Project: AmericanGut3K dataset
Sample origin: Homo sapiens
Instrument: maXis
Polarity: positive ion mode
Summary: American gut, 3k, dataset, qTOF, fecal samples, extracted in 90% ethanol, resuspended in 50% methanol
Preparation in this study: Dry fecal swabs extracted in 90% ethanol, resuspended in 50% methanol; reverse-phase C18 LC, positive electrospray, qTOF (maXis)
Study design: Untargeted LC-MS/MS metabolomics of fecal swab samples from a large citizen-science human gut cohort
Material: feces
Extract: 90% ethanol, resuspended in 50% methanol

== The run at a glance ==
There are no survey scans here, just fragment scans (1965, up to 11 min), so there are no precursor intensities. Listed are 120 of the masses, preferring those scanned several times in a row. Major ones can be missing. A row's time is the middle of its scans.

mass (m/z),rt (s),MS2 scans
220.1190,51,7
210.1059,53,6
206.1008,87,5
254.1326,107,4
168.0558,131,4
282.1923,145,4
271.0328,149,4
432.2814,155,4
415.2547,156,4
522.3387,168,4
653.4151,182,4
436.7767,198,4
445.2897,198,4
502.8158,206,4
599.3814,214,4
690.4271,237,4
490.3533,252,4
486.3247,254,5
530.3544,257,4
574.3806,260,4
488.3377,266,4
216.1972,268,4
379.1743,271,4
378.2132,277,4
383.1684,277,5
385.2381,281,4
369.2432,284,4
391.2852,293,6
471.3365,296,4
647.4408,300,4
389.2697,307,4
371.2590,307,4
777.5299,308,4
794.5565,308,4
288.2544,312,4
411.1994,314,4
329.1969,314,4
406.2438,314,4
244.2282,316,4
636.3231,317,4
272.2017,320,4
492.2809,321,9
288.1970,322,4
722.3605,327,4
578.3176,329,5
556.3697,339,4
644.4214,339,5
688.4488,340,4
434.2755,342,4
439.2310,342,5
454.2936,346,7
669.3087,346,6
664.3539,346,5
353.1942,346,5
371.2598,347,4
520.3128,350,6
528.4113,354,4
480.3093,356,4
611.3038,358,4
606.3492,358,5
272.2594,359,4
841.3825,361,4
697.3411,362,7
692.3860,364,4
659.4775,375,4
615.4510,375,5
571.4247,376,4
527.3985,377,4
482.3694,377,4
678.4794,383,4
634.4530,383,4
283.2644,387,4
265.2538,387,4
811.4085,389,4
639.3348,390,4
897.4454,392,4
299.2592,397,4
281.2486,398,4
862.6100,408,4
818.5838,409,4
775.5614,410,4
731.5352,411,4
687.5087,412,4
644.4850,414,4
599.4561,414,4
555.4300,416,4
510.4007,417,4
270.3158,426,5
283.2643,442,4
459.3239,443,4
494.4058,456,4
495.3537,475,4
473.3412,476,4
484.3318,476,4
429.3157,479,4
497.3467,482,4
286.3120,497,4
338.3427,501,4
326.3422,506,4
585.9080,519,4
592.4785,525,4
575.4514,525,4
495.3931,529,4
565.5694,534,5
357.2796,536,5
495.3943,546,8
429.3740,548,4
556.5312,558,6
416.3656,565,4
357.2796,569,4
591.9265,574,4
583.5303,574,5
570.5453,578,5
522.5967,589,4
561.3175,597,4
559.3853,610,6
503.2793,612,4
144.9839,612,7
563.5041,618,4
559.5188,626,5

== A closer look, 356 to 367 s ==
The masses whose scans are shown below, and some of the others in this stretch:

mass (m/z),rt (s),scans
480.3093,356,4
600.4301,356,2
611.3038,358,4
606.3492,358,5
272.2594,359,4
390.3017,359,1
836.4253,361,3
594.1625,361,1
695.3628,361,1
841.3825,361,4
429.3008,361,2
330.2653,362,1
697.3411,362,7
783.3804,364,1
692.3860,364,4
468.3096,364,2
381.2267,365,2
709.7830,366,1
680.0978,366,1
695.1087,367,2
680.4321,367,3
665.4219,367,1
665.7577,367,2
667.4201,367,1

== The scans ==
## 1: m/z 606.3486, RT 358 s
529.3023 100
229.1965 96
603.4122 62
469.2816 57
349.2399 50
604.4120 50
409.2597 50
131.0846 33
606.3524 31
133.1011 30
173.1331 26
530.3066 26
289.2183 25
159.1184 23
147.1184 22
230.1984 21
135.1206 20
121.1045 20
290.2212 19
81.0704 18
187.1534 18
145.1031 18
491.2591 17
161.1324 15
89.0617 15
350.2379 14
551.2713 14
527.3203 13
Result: Ion formula C29H52NO12+; adduct and structure open. This scan alone may not settle the call.

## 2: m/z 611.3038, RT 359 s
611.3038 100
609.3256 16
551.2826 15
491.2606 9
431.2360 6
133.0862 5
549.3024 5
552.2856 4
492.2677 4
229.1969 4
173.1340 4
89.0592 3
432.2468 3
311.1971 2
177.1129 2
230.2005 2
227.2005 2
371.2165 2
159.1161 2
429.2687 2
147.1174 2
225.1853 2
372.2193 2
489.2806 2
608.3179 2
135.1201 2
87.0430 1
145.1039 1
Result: Best ion formula, uncertain: C29H48NaO12+. This scan alone may not settle the call.
Peak assignments: 87.0430 C4H7O2+; 89.0592 C4H9O2+; 147.1174 C11H15+; 159.1161 C12H15+; 225.1853 C14H25O2+; 227.2005 C14H27O2+; 311.1971 C19H28NaO2+; 371.2165 C21H32NaO4+; 429.2687 C19H41O10+; 432.2468 C23H37NaO6+•; 549.3024 C28H46NaO9+ (CH2O3 lost); 551.2826 C27H44NaO10+ (C2H4O2 lost); 611.3038 precursor

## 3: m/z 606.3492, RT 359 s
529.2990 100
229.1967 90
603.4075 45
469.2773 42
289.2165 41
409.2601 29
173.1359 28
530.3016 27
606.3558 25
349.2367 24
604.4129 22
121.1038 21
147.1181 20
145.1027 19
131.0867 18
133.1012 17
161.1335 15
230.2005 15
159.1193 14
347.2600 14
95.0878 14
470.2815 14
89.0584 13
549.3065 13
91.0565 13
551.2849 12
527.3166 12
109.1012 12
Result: Ion formula C29H52NO12+; adduct and structure open. This scan alone may not settle the call.

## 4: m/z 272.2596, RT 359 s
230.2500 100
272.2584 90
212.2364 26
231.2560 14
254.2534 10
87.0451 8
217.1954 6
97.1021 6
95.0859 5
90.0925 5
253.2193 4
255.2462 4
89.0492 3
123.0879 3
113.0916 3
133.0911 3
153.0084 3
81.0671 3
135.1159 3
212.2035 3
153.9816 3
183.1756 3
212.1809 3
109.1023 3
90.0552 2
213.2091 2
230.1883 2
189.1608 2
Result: Ion formula C16H34NO2+; adduct and structure open. This scan alone may not settle the call.

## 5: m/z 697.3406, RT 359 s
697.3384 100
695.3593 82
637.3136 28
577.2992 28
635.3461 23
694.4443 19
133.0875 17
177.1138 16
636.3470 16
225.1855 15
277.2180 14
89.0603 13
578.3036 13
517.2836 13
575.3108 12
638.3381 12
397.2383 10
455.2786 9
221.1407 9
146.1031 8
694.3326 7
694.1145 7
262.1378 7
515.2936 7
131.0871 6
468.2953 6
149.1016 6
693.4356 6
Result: Best ion formula, uncertain: C33H54NaO14+. This scan alone may not settle the call.

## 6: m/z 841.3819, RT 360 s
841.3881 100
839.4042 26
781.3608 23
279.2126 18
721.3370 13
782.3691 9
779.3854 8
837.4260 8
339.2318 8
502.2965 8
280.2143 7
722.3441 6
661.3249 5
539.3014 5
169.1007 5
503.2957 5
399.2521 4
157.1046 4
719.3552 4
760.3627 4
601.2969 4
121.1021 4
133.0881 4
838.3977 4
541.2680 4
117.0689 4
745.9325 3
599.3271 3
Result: Best ion formula, uncertain: C41H54N8NaO10+. This scan alone may not settle the call.
Peak assignments: 117.0689 C9H9+; 169.1007 C13H13+; 279.2126 C10H27N6O3+; 339.2318 C23H31O2+; 779.3854 C40H52N8NaO7+ (CH2O3 lost); 781.3608 C39H50N8NaO8+ (C2H4O2 lost); 841.3881 precursor

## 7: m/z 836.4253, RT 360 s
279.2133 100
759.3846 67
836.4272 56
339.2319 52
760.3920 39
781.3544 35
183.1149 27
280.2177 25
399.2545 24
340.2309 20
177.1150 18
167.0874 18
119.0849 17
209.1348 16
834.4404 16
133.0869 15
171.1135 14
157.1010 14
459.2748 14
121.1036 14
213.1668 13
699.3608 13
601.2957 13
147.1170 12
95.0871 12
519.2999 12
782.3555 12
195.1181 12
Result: Best ion formula, uncertain: C39H66NO18+. Another ion of the same compound would help confirm this.

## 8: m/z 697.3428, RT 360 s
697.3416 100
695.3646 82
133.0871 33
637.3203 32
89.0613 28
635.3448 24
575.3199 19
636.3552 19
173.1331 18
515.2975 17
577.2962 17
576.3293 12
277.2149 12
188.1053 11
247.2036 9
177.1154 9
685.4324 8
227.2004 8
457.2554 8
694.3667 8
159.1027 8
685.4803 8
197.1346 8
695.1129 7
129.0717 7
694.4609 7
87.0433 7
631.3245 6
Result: Best ion formula, uncertain: C33H54NaO14+. This scan alone may not settle the call.

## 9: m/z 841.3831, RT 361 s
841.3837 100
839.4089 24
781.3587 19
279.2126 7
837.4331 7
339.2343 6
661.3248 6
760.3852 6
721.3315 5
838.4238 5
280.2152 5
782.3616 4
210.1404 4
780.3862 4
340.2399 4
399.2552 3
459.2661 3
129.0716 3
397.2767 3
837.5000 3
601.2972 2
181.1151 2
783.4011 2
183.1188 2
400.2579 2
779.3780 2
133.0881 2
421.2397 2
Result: Best ion formula, uncertain: C41H54N8NaO10+. This scan alone may not settle the call.
Peak assignments: 210.1404 C16H18+•; 279.2126 C10H27N6O3+; 781.3587 C39H50N8NaO8+ (C2H4O2 lost); 841.3837 precursor

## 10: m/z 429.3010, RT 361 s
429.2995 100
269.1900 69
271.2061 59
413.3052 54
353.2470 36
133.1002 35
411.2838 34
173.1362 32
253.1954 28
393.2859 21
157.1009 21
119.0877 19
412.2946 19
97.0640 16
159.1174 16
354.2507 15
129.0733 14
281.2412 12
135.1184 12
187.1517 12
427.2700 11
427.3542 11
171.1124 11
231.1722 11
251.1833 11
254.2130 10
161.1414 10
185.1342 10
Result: Ion formula C27H41O4+; adduct and structure open.

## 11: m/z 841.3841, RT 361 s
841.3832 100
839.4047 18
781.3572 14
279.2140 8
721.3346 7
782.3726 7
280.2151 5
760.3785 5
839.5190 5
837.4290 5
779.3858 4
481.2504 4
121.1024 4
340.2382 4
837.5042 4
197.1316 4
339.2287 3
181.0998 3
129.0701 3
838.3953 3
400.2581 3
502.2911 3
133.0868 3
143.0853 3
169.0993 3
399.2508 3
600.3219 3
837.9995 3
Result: Best ion formula, uncertain: C41H54N8NaO10+. This scan alone may not settle the call.
Peak assignments: 129.0701 C10H9+; 143.0853 C11H11+; 181.0998 C14H13+; 197.1316 C15H17+; 340.2382 C21H30N3O+; 779.3858 C40H52N8NaO7+ (CH2O3 lost); 841.3832 precursor

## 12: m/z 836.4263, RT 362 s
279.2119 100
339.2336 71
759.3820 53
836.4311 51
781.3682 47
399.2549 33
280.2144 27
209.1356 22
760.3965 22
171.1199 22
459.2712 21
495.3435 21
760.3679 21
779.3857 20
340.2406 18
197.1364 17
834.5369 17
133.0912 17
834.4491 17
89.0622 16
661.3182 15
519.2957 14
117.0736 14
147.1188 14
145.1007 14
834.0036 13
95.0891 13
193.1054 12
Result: Best ion formula, uncertain: C39H66NO18+. Another ion of the same compound would help confirm this.

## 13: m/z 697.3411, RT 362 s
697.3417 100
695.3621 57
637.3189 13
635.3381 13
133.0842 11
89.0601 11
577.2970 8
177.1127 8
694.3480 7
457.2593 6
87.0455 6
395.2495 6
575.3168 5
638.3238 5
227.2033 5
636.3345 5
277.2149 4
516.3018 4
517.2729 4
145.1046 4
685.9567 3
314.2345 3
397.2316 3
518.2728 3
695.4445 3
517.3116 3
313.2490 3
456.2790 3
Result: Best ion formula, uncertain: C33H54NaO14+. This scan alone may not settle the call.

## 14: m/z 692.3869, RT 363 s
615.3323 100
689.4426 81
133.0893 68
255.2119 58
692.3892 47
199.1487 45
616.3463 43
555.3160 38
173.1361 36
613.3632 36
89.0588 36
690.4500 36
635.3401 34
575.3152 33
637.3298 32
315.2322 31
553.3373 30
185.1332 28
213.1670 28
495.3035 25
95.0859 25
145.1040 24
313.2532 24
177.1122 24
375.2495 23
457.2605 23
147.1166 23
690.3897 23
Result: Best ion formula, uncertain: C33H58NO14+. This scan alone may not settle the call.
Peak assignments: 89.0588 C4H9O2+; 95.0859 C7H11+; 147.1166 C11H15+; 185.1332 C14H17+; 199.1487 C15H19+; 313.2532 C22H33O+; 315.2322 C21H31O2+; 457.2605 C20H41O11+; 553.3373 C30H49O9+; 555.3160 C29H47O10+; 615.3323 C31H51O12+ (C2H7NO2 lost); 616.3463 C31H52O12+•; 637.3298 C29H51NO14+•; 692.3892 precursor

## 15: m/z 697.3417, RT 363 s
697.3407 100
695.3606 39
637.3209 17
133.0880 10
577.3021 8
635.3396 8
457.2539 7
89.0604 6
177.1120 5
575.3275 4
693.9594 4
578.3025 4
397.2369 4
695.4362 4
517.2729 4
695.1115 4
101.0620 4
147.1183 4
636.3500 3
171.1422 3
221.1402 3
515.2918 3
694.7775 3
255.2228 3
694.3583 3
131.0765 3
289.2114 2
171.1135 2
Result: Best ion formula, uncertain: C33H54NaO14+. This scan alone may not settle the call.
Peak assignments: 89.0604 C4H9O2+; 289.2114 C17H30NaO2+; 457.2539 C25H38NaO6+; 517.2729 C27H42NaO8+; 575.3275 C25H51O14+; 577.3021 C31H45O10+; 578.3025 C29H47NaO10+•; 635.3396 C32H52NaO11+ (CH2O3 lost); 697.3407 precursor

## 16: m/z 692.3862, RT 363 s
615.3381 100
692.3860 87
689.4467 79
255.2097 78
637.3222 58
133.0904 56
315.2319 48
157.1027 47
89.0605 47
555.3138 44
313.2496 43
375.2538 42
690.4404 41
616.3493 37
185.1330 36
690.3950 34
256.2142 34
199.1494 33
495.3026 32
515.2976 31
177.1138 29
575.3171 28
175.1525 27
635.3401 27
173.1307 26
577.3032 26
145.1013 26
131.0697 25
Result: Best ion formula, uncertain: C33H58NO14+.
Peak assignments: 89.0605 C4H9O2+; 131.0697 C6H11O3+; 145.1013 C11H13+; 185.1330 C14H17+; 255.2097 C19H27+; 315.2319 C21H31O2+; 375.2538 C23H35O4+; 515.2976 C30H43O7+; 555.3138 C29H47O10+; 575.3171 C32H47O9+; 577.3032 C31H45O10+; 615.3381 C31H51O12+ (C2H7NO2 lost); 616.3493 C27H54NO14+ (C6H4 lost); 692.3860 precursor

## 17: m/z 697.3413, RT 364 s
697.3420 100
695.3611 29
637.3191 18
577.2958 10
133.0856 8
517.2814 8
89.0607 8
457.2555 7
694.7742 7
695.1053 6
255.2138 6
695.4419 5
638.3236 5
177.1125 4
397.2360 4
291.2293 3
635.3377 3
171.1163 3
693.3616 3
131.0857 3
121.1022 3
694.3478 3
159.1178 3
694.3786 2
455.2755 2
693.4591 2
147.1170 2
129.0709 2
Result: Best ion formula, uncertain: C33H54NaO14+. This scan alone may not settle the call.
Peak assignments: 131.0857 C10H11+; 147.1170 C11H15+; 171.1163 C13H15+; 291.2293 C17H32NaO2+; 397.2360 C23H34NaO4+; 455.2755 C26H40NaO5+; 457.2555 C25H38NaO6+; 517.2814 C22H45O13+; 635.3377 C32H52NaO11+ (CH2O3 lost); 637.3191 C31H50NaO12+ (C2H4O2 lost); 697.3420 precursor

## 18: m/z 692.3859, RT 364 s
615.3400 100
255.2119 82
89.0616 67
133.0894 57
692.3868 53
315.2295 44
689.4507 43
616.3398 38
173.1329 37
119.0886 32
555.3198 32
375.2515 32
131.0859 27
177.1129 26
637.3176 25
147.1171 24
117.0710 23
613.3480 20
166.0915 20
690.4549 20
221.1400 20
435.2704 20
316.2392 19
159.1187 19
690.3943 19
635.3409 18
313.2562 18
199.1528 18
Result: Best ion formula, uncertain: C33H58NO14+. This scan alone may not settle the call.

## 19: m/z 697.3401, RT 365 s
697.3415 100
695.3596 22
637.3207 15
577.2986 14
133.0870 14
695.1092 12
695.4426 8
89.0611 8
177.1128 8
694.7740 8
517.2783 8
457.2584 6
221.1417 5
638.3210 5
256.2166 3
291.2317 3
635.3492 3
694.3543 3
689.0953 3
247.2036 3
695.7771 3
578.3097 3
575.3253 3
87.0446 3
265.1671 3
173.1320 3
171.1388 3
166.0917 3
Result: Best ion formula, uncertain: C33H54NaO14+. This scan alone may not settle the call.

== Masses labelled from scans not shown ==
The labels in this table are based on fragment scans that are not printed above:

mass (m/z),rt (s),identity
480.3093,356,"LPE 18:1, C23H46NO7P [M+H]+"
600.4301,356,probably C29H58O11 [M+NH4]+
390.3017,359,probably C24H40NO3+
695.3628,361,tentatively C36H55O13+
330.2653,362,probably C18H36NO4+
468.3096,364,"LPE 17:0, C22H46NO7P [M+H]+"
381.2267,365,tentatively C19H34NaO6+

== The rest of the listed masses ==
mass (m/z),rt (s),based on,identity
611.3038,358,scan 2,tentatively C29H48NaO12+
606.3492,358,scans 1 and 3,probably C29H52NO12+
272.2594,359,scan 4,probably C16H34NO2+
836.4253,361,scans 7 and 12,tentatively C39H66NO18+
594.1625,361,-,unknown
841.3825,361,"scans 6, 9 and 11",tentatively C41H54N8NaO10+
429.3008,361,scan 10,probably C27H41O4+
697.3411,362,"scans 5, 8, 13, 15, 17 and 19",tentatively C33H54NaO14+
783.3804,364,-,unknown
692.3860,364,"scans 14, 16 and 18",tentatively C33H58NO14+
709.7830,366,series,"probably a PEG-type polymer or detergent, in a series with steps of C2H4O"
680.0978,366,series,"probably a PEG-type polymer or detergent, in a series with steps of C2H4O"
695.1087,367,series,"probably a PEG-type polymer or detergent, in a series with steps of C2H4O"
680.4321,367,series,"probably a PEG-type polymer or detergent, in a series with steps of C2H4O"
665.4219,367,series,"probably a PEG-type polymer or detergent, in a series with steps of C2H4O"
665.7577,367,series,"probably a PEG-type polymer or detergent, in a series with steps of C2H4O"
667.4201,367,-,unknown